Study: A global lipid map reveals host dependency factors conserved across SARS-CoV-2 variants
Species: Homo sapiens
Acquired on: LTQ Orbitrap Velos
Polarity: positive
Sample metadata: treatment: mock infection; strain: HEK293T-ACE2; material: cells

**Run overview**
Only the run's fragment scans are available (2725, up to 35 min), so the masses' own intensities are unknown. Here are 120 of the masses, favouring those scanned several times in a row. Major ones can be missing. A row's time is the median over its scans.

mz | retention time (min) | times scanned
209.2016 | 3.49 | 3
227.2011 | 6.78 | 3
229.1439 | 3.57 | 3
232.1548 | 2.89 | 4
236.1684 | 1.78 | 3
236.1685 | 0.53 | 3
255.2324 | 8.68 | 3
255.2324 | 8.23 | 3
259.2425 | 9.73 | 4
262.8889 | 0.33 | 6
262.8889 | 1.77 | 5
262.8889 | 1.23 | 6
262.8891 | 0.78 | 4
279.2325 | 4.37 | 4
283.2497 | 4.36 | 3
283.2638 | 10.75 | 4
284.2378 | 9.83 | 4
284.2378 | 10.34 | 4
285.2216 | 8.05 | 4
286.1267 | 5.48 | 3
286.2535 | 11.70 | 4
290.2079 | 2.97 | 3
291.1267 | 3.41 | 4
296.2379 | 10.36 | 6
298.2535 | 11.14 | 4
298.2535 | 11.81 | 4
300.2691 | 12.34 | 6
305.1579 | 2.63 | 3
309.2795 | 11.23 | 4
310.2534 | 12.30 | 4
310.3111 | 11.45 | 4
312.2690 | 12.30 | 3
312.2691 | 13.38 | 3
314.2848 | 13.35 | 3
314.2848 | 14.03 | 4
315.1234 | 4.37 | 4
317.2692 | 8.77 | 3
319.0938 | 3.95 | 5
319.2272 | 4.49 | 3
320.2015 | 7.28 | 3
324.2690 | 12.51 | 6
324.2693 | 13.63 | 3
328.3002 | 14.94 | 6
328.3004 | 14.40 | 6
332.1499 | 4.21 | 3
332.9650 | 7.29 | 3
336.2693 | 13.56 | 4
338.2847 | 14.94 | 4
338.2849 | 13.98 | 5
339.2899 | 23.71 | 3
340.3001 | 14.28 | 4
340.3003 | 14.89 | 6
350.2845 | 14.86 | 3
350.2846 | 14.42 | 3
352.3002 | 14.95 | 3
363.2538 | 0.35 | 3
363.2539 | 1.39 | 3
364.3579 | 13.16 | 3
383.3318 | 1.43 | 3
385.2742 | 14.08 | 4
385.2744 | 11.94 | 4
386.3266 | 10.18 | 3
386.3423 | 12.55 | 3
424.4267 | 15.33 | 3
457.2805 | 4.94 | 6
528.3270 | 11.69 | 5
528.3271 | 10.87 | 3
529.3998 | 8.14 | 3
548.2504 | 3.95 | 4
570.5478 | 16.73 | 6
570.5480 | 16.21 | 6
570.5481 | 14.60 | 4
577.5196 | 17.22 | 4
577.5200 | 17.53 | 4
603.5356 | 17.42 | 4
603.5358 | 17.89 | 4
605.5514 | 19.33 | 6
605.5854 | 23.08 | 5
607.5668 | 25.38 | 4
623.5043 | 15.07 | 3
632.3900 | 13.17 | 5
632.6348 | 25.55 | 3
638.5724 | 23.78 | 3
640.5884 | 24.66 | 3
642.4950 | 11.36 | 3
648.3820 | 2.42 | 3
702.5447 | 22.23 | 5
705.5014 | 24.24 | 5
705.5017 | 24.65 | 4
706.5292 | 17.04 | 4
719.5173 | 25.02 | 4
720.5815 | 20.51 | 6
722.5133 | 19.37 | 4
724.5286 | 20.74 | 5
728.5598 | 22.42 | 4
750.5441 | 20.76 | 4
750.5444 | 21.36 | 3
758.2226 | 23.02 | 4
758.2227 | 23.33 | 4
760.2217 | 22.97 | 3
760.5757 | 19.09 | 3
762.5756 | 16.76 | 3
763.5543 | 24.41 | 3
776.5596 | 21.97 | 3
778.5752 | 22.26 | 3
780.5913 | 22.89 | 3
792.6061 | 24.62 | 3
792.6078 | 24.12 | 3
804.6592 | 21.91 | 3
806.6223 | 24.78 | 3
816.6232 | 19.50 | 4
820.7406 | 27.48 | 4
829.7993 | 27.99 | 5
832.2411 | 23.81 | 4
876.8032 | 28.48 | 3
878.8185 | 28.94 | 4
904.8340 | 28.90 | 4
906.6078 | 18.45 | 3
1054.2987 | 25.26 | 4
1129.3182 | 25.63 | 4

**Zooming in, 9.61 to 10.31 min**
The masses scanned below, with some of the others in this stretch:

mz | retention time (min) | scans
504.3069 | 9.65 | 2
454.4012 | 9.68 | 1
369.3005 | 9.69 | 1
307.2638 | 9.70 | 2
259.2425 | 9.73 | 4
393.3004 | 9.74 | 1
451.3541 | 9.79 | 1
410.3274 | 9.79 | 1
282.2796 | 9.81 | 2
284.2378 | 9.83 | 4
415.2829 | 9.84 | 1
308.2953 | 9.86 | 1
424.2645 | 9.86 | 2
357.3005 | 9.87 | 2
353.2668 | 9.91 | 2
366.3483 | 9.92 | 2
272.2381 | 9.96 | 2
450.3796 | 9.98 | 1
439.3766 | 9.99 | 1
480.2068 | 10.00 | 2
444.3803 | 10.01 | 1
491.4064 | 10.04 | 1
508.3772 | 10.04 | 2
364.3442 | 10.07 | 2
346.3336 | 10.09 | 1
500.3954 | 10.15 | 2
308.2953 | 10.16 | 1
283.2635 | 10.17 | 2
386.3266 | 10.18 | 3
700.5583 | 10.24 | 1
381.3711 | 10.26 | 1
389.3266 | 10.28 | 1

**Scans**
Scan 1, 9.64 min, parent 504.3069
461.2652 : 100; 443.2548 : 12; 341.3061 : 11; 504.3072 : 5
C23H48NO7P, seen as [M+Na]+: LPE 18:0. The spectrum gives chain length, not branching or attachment site. (lysophosphatidylethanolamine).
Annotated peaks:
- 341.3061 C21H41O3+
- 443.2548 C21H41NaO6P+
- 461.2652 C21H43NaO7P+
- 504.3072 precursor

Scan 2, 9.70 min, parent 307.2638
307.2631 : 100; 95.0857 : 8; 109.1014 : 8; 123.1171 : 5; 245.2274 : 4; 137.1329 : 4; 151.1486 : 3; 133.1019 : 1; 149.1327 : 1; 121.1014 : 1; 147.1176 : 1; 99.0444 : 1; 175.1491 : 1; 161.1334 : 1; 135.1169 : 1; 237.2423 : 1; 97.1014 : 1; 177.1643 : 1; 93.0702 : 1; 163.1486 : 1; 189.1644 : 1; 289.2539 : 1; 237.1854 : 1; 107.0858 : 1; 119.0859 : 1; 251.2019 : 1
The ion is C20H35O2+. Confidence 1.00.
Annotated peaks:
- 93.0702 C7H9+
- 95.0857 C7H11+
- 97.1014 C7H13+
- 99.0444 C5H7O2+
- 107.0858 C8H11+
- 109.1014 C8H13+
- 119.0859 C9H11+
- 121.1014 C9H13+
- 123.1171 C9H15+
- 133.1019 C10H13+
- 135.1169 C10H15+
- 137.1329 C10H17+
- 147.1176 C11H15+
- 149.1327 C11H17+
- 151.1486 C11H19+
- 161.1334 C12H17+
- 163.1486 C12H19+
- 175.1491 C13H19+
- 177.1643 C13H21+
- 189.1644 C14H21+
- 237.1854 C15H25O2+
- 245.2274 C18H29+
- 251.2019 C16H27O2+
- 289.2539 C20H33O+
- 307.2631 precursor

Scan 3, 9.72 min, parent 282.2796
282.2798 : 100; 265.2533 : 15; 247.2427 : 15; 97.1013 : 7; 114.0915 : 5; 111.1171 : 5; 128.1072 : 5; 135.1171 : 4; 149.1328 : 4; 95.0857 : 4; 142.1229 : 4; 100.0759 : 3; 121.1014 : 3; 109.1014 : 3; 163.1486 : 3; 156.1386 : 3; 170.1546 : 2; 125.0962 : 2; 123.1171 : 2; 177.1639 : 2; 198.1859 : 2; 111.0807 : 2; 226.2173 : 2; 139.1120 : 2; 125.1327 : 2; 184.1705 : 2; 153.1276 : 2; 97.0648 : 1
C18H35NO, seen as [M+H]+: FA 18:1 amide. Compound class: fatty acid amide.
Annotated peaks:
- 95.0857 C7H11+
- 97.0648 C6H9O+
- 97.1013 C7H13+
- 100.0759 C5H10NO+
- 109.1014 C8H13+
- 111.0807 C7H11O+
- 111.1171 C8H15+
- 114.0915 C6H12NO+
- 121.1014 C9H13+
- 123.1171 C9H15+
- 125.0962 C8H13O+
- 125.1327 C9H17+
- 128.1072 C7H14NO+
- 135.1171 C10H15+
- 139.1120 C9H15O+
- 142.1229 C8H16NO+
- 149.1328 C11H17+
- 153.1276 C10H17O+
- 156.1386 C9H18NO+
- 170.1546 C10H20NO+
- 184.1705 C11H22NO+
- 198.1859 C12H24NO+
- 226.2173 C14H28NO+
- 247.2427 C18H31+
- 265.2533 C18H33O+
- 282.2798 precursor

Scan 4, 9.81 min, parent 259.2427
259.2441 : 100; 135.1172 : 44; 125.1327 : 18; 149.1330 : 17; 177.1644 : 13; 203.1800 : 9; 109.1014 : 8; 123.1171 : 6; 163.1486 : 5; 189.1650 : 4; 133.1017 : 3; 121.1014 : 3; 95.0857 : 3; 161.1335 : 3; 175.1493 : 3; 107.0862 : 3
The ion is C19H31+. Confidence 0.99.
Annotated peaks:
- 95.0857 C7H11+
- 107.0862 C8H11+
- 109.1014 C8H13+
- 121.1014 C9H13+
- 123.1171 C9H15+
- 125.1327 C9H17+
- 133.1017 C10H13+
- 135.1172 C10H15+
- 149.1330 C11H17+
- 161.1335 C12H17+
- 163.1486 C12H19+
- 175.1493 C13H19+
- 177.1644 C13H21+
- 189.1650 C14H21+
- 203.1800 C15H23+
- 259.2441 precursor

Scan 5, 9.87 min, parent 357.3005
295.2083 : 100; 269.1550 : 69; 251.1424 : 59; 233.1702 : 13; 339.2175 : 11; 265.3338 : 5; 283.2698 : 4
Best ion formula, uncertain: C21H41O4+. This scan alone may not settle the call. Much of the strong signal is not assigned to this ion.

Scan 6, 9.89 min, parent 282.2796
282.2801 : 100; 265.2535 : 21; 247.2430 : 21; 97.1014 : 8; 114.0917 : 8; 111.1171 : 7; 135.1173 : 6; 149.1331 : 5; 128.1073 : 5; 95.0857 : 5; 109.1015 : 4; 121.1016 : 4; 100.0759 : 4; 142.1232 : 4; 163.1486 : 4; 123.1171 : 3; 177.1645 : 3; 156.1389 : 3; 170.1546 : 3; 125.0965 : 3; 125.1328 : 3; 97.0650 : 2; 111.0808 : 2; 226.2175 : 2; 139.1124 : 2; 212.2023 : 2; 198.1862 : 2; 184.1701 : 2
Lipid FA 18:1 amide (C18H35NO, [M+H]+), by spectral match. (fatty acid amide).
Annotated peaks:
- 95.0857 C7H11+
- 97.0650 C6H9O+
- 97.1014 C7H13+
- 100.0759 C5H10NO+
- 109.1015 C8H13+
- 111.0808 C7H11O+
- 111.1171 C8H15+
- 114.0917 C6H12NO+
- 121.1016 C9H13+
- 123.1171 C9H15+
- 125.0965 C8H13O+
- 125.1328 C9H17+
- 128.1073 C7H14NO+
- 135.1173 C10H15+
- 139.1124 C9H15O+
- 142.1232 C8H16NO+
- 149.1331 C11H17+
- 156.1389 C9H18NO+
- 170.1546 C10H20NO+
- 184.1701 C11H22NO+
- 198.1862 C12H24NO+
- 212.2023 C13H26NO+
- 226.2175 C14H28NO+
- 247.2430 C18H31+
- 265.2535 C18H33O+
- 282.2801 precursor

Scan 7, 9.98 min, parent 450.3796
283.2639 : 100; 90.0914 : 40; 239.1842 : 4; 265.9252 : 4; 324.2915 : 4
Best ion formula, uncertain: C24H52NO6+. Much of the strong signal is not assigned to this ion.

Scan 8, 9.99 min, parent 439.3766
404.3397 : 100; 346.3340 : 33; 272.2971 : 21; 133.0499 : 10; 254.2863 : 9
Mass differences fit H2O + NH3 to 404.3397. Fragments with one fitting formula: 133.0499 C5H9O4+.

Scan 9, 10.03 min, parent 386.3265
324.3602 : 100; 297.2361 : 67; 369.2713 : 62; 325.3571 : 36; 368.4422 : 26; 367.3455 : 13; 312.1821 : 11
Best ion formula, uncertain: C22H44NO4+. This scan alone may not settle the call. Much of the strong signal is not assigned to this ion.

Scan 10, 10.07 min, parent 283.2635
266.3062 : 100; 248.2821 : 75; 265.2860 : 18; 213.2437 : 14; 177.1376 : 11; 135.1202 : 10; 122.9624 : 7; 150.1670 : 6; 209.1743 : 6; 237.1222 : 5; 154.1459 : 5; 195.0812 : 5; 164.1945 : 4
Best ion formula, uncertain: C18H35O2+. Much of the strong signal is not assigned to this ion.

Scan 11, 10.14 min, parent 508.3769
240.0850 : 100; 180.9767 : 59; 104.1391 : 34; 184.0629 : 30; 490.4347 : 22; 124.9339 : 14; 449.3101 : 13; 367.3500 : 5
Best ion formula, uncertain: C26H55NO6P+.

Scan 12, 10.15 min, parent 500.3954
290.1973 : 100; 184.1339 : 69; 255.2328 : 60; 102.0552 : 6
Best ion formula, uncertain: C28H54NO6+. Confidence 0.85.
Annotated peaks:
- 102.0552 C4H8NO2+
- 184.1339 C10H18NO2+
- 255.2328 C16H31O2+
- 290.1973 C14H28NO5+

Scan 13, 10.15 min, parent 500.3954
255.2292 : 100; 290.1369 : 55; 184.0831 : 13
Best ion formula, uncertain: C28H54NO6+. This scan alone may not settle the call. Much of the strong signal is not assigned to this ion.

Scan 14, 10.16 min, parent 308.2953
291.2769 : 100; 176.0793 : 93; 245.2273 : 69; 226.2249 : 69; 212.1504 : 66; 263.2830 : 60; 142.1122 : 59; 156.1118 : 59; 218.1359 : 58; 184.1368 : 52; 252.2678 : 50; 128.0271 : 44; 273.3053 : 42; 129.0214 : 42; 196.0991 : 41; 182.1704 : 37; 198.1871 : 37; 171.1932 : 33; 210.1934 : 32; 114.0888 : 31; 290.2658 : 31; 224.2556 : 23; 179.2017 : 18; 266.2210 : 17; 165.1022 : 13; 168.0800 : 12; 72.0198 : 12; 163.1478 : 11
Best ion formula, uncertain: C20H38NO+. Much of the strong signal is not assigned to this ion.

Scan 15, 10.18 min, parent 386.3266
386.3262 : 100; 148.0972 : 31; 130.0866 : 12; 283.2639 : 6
Best ion formula, uncertain: C22H44NO4+. Confidence 0.89.
Annotated peaks:
- 130.0866 C6H12NO2+
- 148.0972 C6H14NO3+
- 283.2639 C18H35O2+
- 386.3262 precursor

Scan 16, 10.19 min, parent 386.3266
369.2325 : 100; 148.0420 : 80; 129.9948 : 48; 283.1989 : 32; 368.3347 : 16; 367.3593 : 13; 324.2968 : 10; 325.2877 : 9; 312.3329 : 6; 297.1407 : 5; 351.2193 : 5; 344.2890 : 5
Best ion formula, uncertain: C22H44NO4+. Much of the strong signal is not assigned to this ion.

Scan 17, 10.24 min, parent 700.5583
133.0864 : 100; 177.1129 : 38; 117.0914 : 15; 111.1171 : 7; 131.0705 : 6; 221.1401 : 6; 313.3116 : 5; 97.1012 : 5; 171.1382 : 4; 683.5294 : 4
Ion C36H78NO11+, likely [M+NH4]+ of C36H74O11; structure open. Confidence 0.96. Likely class: Organooxygen compounds.
Structure candidates for C36H74O11 [M+NH4]+, most likely first:
- 50% CCCCCCCCCCCCCCCCOCCOCCOCCOCCOCCOCCOCCOCCOCCOCCO
- 50% something else
Annotated peaks:
- 97.1012 C7H13+
- 111.1171 C8H15+
- 117.0914 C6H13O2+
- 131.0705 C6H11O3+
- 133.0864 C6H13O3+
- 171.1382 C10H19O2+
- 177.1129 C8H17O4+
- 313.3116 C20H41O2+
- 683.5294 C36H75O11+

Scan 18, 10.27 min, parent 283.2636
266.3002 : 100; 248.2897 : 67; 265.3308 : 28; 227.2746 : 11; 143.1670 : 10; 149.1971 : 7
Best ion formula, uncertain: C18H35O2+. Much of the strong signal is not assigned to this ion.

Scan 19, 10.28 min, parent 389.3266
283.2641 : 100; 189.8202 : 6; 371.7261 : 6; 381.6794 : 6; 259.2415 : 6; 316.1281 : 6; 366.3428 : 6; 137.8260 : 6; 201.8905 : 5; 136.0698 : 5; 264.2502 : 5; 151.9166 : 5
Ion C22H45O5+, likely [M+H]+ of C22H44O5; structure open. Confidence 0.71.
Structure candidates for C22H44O5 [M+H]+, most likely first:
- 39% 2-[2-(2-hydroxyethoxy)ethoxy]ethyl hexadecanoate, CCCCCCCCCCCCCCCC(=O)OCCOCCOCCO
- 61% something else
Annotated peaks:
- 283.2641 C18H35O2+

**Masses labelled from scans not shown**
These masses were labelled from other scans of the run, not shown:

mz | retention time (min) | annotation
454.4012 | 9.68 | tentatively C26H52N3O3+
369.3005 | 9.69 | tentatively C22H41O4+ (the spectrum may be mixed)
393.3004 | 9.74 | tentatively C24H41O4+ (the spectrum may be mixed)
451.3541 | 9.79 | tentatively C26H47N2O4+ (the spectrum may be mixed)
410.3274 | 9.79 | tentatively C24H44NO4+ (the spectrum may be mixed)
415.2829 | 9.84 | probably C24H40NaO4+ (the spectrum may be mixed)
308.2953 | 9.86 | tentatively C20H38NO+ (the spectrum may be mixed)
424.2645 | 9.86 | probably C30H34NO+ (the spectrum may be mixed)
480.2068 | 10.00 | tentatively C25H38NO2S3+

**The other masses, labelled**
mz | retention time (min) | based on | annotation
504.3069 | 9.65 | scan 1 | putatively LPE 18:0, C23H48NO7P [M+Na]+
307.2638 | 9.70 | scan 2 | C20H35O2+
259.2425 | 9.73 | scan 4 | C19H31+
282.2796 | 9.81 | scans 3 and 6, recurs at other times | putatively FA 18:1 amide, C18H35NO [M+H]+, usually a lab contaminant (perhaps background, or a peak's tail)
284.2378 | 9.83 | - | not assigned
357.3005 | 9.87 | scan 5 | tentatively C21H41O4+ (the spectrum may be mixed)
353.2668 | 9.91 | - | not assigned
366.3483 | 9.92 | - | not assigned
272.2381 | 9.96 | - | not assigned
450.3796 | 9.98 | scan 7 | tentatively C24H52NO6+ (the spectrum may be mixed)
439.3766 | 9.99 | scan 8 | not assigned
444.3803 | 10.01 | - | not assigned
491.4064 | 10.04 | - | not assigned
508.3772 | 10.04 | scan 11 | tentatively C26H55NO6P+
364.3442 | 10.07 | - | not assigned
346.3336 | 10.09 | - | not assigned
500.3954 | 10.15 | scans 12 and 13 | tentatively C28H54NO6+
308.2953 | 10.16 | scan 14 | tentatively C20H38NO+ (the spectrum may be mixed)
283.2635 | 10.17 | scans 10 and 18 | tentatively C18H35O2+ (the spectrum may be mixed)
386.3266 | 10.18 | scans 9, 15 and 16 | tentatively C22H44NO4+ (the spectrum may be mixed)
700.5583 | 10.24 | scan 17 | probably C36H74O11 [M+NH4]+
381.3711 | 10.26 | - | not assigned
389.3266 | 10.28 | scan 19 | probably C22H44O5 [M+H]+